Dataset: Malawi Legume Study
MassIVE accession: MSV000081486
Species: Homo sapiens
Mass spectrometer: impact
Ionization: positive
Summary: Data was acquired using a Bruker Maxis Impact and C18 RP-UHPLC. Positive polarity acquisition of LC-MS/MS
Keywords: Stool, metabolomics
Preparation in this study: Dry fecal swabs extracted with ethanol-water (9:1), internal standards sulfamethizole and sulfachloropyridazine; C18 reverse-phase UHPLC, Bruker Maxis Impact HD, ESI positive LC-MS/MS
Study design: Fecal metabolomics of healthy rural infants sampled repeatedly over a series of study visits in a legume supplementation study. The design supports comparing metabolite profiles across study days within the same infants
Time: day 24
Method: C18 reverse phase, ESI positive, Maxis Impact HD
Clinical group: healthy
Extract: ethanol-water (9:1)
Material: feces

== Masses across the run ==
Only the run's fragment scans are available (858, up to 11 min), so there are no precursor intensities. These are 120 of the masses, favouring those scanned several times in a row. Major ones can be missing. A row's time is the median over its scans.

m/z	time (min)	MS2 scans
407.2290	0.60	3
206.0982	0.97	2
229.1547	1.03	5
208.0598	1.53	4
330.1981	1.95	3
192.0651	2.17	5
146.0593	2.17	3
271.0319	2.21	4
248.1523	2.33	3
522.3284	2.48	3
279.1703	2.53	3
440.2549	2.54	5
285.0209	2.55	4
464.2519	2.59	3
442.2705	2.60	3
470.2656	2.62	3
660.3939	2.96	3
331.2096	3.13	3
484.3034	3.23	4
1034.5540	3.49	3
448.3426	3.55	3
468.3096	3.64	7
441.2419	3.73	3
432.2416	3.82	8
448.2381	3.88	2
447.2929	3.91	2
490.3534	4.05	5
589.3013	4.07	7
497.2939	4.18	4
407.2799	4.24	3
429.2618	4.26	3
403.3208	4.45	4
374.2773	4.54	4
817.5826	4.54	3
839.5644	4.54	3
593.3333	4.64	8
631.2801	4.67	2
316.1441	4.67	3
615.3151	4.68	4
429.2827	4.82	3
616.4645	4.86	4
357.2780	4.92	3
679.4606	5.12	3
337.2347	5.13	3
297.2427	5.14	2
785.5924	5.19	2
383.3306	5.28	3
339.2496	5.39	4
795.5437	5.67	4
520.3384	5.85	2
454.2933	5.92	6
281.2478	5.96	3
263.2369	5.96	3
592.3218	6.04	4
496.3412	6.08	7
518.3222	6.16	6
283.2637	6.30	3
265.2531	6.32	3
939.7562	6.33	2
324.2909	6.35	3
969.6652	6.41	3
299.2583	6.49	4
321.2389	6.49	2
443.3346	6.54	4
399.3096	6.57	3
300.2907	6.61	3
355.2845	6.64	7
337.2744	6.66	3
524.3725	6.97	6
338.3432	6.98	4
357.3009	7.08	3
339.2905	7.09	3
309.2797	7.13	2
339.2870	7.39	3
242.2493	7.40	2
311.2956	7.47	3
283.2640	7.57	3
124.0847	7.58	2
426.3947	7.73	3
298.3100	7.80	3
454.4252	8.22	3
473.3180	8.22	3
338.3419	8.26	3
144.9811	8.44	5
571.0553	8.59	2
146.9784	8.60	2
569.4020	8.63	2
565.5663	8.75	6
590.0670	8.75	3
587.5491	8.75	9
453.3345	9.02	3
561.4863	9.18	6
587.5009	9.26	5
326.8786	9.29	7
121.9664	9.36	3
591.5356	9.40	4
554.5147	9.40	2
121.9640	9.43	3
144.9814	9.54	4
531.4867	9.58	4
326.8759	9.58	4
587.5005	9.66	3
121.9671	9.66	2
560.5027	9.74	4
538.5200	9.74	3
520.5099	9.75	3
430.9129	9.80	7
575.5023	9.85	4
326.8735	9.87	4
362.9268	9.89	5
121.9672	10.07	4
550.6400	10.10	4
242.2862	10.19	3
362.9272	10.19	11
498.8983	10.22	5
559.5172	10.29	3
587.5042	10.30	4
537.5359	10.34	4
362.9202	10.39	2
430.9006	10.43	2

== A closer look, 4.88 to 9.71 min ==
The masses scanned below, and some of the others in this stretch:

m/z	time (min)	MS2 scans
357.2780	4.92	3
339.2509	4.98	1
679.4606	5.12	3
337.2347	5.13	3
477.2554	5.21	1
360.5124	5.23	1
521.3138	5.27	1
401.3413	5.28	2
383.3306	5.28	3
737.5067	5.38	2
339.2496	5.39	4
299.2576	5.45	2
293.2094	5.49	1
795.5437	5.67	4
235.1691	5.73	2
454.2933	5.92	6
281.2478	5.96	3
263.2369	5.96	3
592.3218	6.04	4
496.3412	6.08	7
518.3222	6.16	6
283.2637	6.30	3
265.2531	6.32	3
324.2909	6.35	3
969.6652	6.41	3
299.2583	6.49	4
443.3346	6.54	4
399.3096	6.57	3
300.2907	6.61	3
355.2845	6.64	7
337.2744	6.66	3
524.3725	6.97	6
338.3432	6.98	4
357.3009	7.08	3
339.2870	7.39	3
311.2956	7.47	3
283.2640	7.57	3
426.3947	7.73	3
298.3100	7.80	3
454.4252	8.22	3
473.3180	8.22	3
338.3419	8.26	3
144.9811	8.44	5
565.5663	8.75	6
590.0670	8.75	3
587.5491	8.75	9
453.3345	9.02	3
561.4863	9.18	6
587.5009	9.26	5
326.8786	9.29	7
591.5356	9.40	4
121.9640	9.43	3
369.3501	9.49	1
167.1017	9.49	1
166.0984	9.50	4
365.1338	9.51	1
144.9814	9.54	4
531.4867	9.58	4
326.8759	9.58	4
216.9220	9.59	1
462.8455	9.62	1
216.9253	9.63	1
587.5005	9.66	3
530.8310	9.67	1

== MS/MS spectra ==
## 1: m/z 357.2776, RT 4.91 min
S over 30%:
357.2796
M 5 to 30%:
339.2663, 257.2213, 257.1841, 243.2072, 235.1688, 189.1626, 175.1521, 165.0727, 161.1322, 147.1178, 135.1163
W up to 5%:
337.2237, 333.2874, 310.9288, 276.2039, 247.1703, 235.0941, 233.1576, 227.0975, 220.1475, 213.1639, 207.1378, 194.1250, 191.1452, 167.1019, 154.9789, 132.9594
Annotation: Ion formula probably C24H37O2+.

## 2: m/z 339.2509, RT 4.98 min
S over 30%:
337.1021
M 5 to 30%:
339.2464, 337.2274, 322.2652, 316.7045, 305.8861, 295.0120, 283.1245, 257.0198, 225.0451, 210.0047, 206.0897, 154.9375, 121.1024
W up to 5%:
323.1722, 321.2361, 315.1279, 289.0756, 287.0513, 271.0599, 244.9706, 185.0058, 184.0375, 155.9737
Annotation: Ion formula probably C18H36NaO4+. This scan alone may not settle the call. Much of the strong signal is not assigned to this ion.

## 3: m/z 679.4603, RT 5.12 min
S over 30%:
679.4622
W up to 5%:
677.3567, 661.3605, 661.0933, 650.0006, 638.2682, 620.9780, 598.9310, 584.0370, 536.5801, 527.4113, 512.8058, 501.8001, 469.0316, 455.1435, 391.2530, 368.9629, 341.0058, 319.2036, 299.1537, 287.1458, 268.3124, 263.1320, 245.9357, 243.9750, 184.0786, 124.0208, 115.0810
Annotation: Ion formula probably C33H68NaO12+. This ion alone may not settle the call.

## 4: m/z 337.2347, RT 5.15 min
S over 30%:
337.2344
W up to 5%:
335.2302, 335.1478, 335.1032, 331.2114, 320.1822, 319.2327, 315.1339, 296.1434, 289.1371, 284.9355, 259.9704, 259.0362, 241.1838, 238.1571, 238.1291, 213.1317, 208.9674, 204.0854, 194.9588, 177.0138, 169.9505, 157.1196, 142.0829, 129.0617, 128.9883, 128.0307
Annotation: Ion formula probably C20H33O4+. This scan alone may not settle the call.

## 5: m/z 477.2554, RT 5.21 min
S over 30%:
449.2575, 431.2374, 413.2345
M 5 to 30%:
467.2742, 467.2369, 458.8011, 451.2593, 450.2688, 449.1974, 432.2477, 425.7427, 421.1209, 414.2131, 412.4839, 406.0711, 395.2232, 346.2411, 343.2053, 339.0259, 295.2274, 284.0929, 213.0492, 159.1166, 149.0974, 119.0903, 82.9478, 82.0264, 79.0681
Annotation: Low-mass fragments fit 159.1166 C12H15+, 149.0974 C10H13O+. No confident formula. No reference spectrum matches.

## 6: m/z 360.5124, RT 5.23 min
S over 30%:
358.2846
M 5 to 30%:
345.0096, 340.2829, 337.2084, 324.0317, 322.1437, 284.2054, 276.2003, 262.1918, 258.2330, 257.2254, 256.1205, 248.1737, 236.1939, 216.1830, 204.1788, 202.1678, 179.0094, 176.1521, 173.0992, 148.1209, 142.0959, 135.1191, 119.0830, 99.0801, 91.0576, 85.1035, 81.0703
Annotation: Low-mass fragments fit 81.0703 C6H9+. No confident formula. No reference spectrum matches.

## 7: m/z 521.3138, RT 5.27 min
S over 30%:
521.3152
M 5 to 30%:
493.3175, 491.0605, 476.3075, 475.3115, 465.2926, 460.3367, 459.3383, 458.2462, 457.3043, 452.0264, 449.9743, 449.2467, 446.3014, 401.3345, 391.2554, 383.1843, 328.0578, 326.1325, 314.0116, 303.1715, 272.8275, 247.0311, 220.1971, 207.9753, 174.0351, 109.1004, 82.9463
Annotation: Ion formula probably C29H45O8+. This scan alone may not settle the call.

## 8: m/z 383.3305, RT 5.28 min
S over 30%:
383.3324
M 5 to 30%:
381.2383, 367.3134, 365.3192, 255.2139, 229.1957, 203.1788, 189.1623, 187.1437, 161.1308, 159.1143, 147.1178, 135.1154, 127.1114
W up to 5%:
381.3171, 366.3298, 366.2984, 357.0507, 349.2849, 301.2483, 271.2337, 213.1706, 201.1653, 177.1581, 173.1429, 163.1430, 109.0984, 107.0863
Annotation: The ion is C27H43O+.

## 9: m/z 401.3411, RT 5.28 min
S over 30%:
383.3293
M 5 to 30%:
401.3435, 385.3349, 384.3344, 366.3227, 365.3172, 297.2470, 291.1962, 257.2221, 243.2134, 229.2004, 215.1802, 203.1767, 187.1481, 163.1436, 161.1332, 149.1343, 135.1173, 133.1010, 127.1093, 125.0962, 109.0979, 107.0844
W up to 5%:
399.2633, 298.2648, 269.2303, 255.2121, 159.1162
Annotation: Ion C27H45O2+, likely [M+H]+ of C27H44O2; structure open. Likely class: Steroids and steroid derivatives.
Assigned peaks: 107.0844: C8H11+; 125.0962: C8H13O+; 133.1010: C10H13+; 135.1173: C10H15+; 159.1162: C12H15+; 161.1332: C12H17+; 187.1481: C14H19+; 215.1802: C16H23+; 255.2121: C19H27+; 383.3293: C27H43O+ (loss of H2O); 401.3435: C27H45O2+ precursor
Structure candidates, most likely first: alfacalcidol, C=C1C(=CC=C2CCCC3(C)C2CCC3C(C)CCCC(C)C)CC(O)CC1O as [M+H]+ (0.34); cholesta-5,7-dien-3beta,25-diol, CC(CCCC(C)(C)O)C1CCC2C3=CC=C4CC(O)CCC4(C)C3CCC21C as [M+H]+ (0.10); 3beta-hydroxy-5-cholesten-26-al, CC(C=O)CCCC(C)C1CCC2C3CC=C4CC(O)CCC4(C)C3CCC12C as [M+H]+ (0.08); 7alpha,25-dihydroxycholesterol, CC(CCCC(C)(C)O)C1CCC2C3C(O)C=C4CC(O)CCC4(C)C3CCC12C as [M+H-H2O]+ (0.07); not listed (0.41)

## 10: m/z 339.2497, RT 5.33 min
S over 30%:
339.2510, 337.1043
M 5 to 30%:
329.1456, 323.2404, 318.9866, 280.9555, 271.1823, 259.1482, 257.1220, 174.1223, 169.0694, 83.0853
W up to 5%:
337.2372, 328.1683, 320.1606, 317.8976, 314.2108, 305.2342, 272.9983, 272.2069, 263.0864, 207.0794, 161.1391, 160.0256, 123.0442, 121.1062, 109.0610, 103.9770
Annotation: Ion formula probably C18H36NaO4+. This scan alone may not settle the call.

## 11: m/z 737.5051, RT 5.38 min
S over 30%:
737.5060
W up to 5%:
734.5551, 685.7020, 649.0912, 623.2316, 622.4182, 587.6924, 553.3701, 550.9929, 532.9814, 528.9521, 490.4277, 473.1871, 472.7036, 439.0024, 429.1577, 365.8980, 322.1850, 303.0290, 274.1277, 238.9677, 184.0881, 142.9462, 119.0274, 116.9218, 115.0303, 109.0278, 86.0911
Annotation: Ion formula probably C36H74NaO13+. This ion alone may not settle the call.

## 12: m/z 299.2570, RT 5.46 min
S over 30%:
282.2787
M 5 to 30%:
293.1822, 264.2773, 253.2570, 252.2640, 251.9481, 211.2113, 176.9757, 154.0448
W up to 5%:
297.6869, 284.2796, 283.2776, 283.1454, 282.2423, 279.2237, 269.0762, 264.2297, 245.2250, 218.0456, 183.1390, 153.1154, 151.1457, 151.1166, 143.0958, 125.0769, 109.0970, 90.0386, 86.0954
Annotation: The ion is C18H35O3+. This scan alone may not settle the call. Much of the strong signal is not assigned to this ion.

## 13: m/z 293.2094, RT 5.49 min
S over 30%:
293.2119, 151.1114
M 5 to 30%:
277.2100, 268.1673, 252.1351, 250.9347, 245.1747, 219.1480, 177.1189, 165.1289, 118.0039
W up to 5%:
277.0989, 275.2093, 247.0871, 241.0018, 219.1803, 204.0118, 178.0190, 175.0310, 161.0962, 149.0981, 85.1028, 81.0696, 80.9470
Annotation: Ion formula probably C18H29O3+. This scan alone may not settle the call.

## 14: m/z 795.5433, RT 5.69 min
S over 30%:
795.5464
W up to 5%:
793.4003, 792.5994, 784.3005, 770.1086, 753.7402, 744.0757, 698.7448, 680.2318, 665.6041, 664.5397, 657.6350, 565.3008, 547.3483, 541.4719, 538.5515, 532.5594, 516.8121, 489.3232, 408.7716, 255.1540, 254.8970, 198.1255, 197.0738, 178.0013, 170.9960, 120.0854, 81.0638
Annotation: Ion formula probably C39H80NaO14+. This ion alone may not settle the call.

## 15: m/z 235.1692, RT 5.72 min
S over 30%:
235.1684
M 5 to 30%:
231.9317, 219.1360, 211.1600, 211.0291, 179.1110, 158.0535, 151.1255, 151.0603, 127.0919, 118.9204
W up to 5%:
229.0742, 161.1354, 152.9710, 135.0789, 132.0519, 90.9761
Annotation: The ion is C15H23O2+. This scan alone may not settle the call.

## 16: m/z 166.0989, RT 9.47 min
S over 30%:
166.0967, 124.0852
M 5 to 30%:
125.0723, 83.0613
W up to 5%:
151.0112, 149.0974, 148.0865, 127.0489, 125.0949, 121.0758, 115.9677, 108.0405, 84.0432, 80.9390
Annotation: Low-mass fragments fit 125.0723 C6H9N2O+, 83.0613 C4H7N2+. No confident formula. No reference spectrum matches.

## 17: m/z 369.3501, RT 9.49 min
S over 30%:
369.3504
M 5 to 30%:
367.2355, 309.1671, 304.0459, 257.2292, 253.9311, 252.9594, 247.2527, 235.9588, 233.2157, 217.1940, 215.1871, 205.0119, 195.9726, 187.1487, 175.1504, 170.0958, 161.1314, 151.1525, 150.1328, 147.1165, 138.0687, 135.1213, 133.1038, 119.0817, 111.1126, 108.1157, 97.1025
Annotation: The ion is C27H45+. This scan alone may not settle the call.

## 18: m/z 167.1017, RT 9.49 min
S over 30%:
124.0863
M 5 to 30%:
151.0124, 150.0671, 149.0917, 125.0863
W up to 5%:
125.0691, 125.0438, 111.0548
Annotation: Ion C8H12N3O+, likely [M+H]+ of C8H11N3O; structure open. The selected precursor is its M+1 isotope peak.

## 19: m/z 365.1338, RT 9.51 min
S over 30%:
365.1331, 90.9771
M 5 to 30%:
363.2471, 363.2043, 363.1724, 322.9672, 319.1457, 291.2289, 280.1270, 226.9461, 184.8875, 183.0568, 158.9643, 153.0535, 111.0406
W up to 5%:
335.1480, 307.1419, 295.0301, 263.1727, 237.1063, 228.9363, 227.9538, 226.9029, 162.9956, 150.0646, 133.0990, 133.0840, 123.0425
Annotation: Ion formula probably C20H22NaO5+. This scan alone may not settle the call.

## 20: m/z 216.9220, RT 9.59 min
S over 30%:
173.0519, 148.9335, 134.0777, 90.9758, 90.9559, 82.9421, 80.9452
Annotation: Reads as salt cluster ion (C2O2ClF3Na3+).

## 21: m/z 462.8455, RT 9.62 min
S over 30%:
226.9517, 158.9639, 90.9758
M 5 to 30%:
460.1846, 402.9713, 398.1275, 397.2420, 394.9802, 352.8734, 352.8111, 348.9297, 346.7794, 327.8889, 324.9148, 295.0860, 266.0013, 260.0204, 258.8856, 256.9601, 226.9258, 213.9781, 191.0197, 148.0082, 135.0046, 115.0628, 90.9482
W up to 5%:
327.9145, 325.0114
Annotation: Likely inorganic or metal-containing ion. This scan alone may not settle the call.

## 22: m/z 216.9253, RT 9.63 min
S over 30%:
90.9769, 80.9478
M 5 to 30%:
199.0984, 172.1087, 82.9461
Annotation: Reads as salt cluster ion (C2O2ClF3Na3+). This scan alone may not settle the call.

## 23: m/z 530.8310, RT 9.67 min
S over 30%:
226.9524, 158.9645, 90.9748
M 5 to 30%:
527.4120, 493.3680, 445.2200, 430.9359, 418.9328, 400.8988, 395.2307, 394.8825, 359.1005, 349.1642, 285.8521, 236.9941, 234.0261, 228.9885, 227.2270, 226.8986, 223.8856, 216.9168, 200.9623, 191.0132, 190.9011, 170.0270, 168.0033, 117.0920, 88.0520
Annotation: Ion formula probably C14H8Cl4NaO8S2+.
Assigned peaks: 158.9645: C4H5ClNaOS+

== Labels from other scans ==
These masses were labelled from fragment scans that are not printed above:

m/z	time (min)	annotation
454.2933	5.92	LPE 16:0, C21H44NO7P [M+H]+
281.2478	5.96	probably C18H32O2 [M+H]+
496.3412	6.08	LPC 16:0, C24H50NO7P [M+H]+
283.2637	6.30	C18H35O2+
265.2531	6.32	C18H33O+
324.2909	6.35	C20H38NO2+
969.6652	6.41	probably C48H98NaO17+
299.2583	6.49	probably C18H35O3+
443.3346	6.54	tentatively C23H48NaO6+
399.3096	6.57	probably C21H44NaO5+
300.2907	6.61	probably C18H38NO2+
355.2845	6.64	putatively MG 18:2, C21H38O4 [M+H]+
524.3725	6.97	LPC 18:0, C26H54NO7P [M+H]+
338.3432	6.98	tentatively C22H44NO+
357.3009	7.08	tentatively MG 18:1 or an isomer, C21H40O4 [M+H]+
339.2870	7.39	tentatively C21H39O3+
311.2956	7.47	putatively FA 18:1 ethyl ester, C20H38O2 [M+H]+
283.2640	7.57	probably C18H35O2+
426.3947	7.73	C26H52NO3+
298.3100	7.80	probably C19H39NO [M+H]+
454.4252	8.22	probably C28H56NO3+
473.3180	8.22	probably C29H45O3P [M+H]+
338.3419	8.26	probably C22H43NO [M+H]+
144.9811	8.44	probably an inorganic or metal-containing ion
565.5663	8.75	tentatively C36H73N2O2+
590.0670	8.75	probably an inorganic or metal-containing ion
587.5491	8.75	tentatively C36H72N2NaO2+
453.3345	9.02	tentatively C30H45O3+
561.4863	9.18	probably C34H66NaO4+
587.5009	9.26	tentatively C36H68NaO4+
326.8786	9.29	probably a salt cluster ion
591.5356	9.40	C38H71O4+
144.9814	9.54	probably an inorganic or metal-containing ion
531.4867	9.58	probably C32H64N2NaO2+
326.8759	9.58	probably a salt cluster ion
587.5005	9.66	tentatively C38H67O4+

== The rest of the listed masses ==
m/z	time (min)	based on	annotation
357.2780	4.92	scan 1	tentatively C24H37O2+
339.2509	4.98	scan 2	tentatively C18H36NaO4+ (the spectrum may be mixed)
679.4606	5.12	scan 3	tentatively C33H68NaO12+
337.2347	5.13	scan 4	tentatively C20H33O4+
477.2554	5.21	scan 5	unknown
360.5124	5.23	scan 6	unknown
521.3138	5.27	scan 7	tentatively C29H45O8+
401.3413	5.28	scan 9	probably C27H44O2 [M+H]+
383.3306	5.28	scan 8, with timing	probably [M+H-H2O]+ of the molecule that gives 401.3413 (C27H44O2)
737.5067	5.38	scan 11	tentatively C36H74NaO13+
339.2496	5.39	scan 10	tentatively C18H36NaO4+
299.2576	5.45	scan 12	probably C18H35O3+ (the spectrum may be mixed)
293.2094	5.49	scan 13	tentatively C18H29O3+
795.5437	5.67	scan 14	tentatively C39H80NaO14+
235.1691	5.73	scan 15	probably C15H23O2+
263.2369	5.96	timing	probably [M+H-H2O]+ of the molecule that gives 281.2478 (C18H32O2)
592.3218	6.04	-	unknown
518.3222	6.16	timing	probably [M+Na]+ of the molecule that gives 496.3412 (LPC 16:0)
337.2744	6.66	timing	probably [M+H-H2O]+ of the molecule that gives 355.2845 (putatively MG 18:2)
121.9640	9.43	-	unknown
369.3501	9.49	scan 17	probably C27H45+
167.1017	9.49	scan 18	perhaps an isotope peak of C8H12N3O+
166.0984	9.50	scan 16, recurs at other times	unknown (perhaps background, or a peak's tail)
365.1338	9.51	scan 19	tentatively C20H22NaO5+
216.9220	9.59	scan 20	probably a salt cluster ion
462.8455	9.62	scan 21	probably an inorganic or metal-containing ion
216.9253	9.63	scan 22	probably a salt cluster ion
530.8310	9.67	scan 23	tentatively C14H8Cl4NaO8S2+

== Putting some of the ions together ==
- At 5.28 min, 2 masses probably come from one molecule, C27H44O2: 401.3413 [M+H]+ and 383.3306 [M+H-H2O]+.
- At 5.96 min, 2 masses probably come from one molecule, C18H32O2: 281.2478 [M+H]+ and 263.2369 [M+H-H2O]+.
- At 6.08 min, 2 masses probably come from one molecule, LPC 16:0 (C24H50NO7P): 496.3412 [M+H]+ and 518.3222 [M+Na]+.
- At 6.64 min, 2 masses probably come from one molecule, putatively MG 18:2 (C21H38O4): 355.2845 [M+H]+ and 337.2744 [M+H-H2O]+.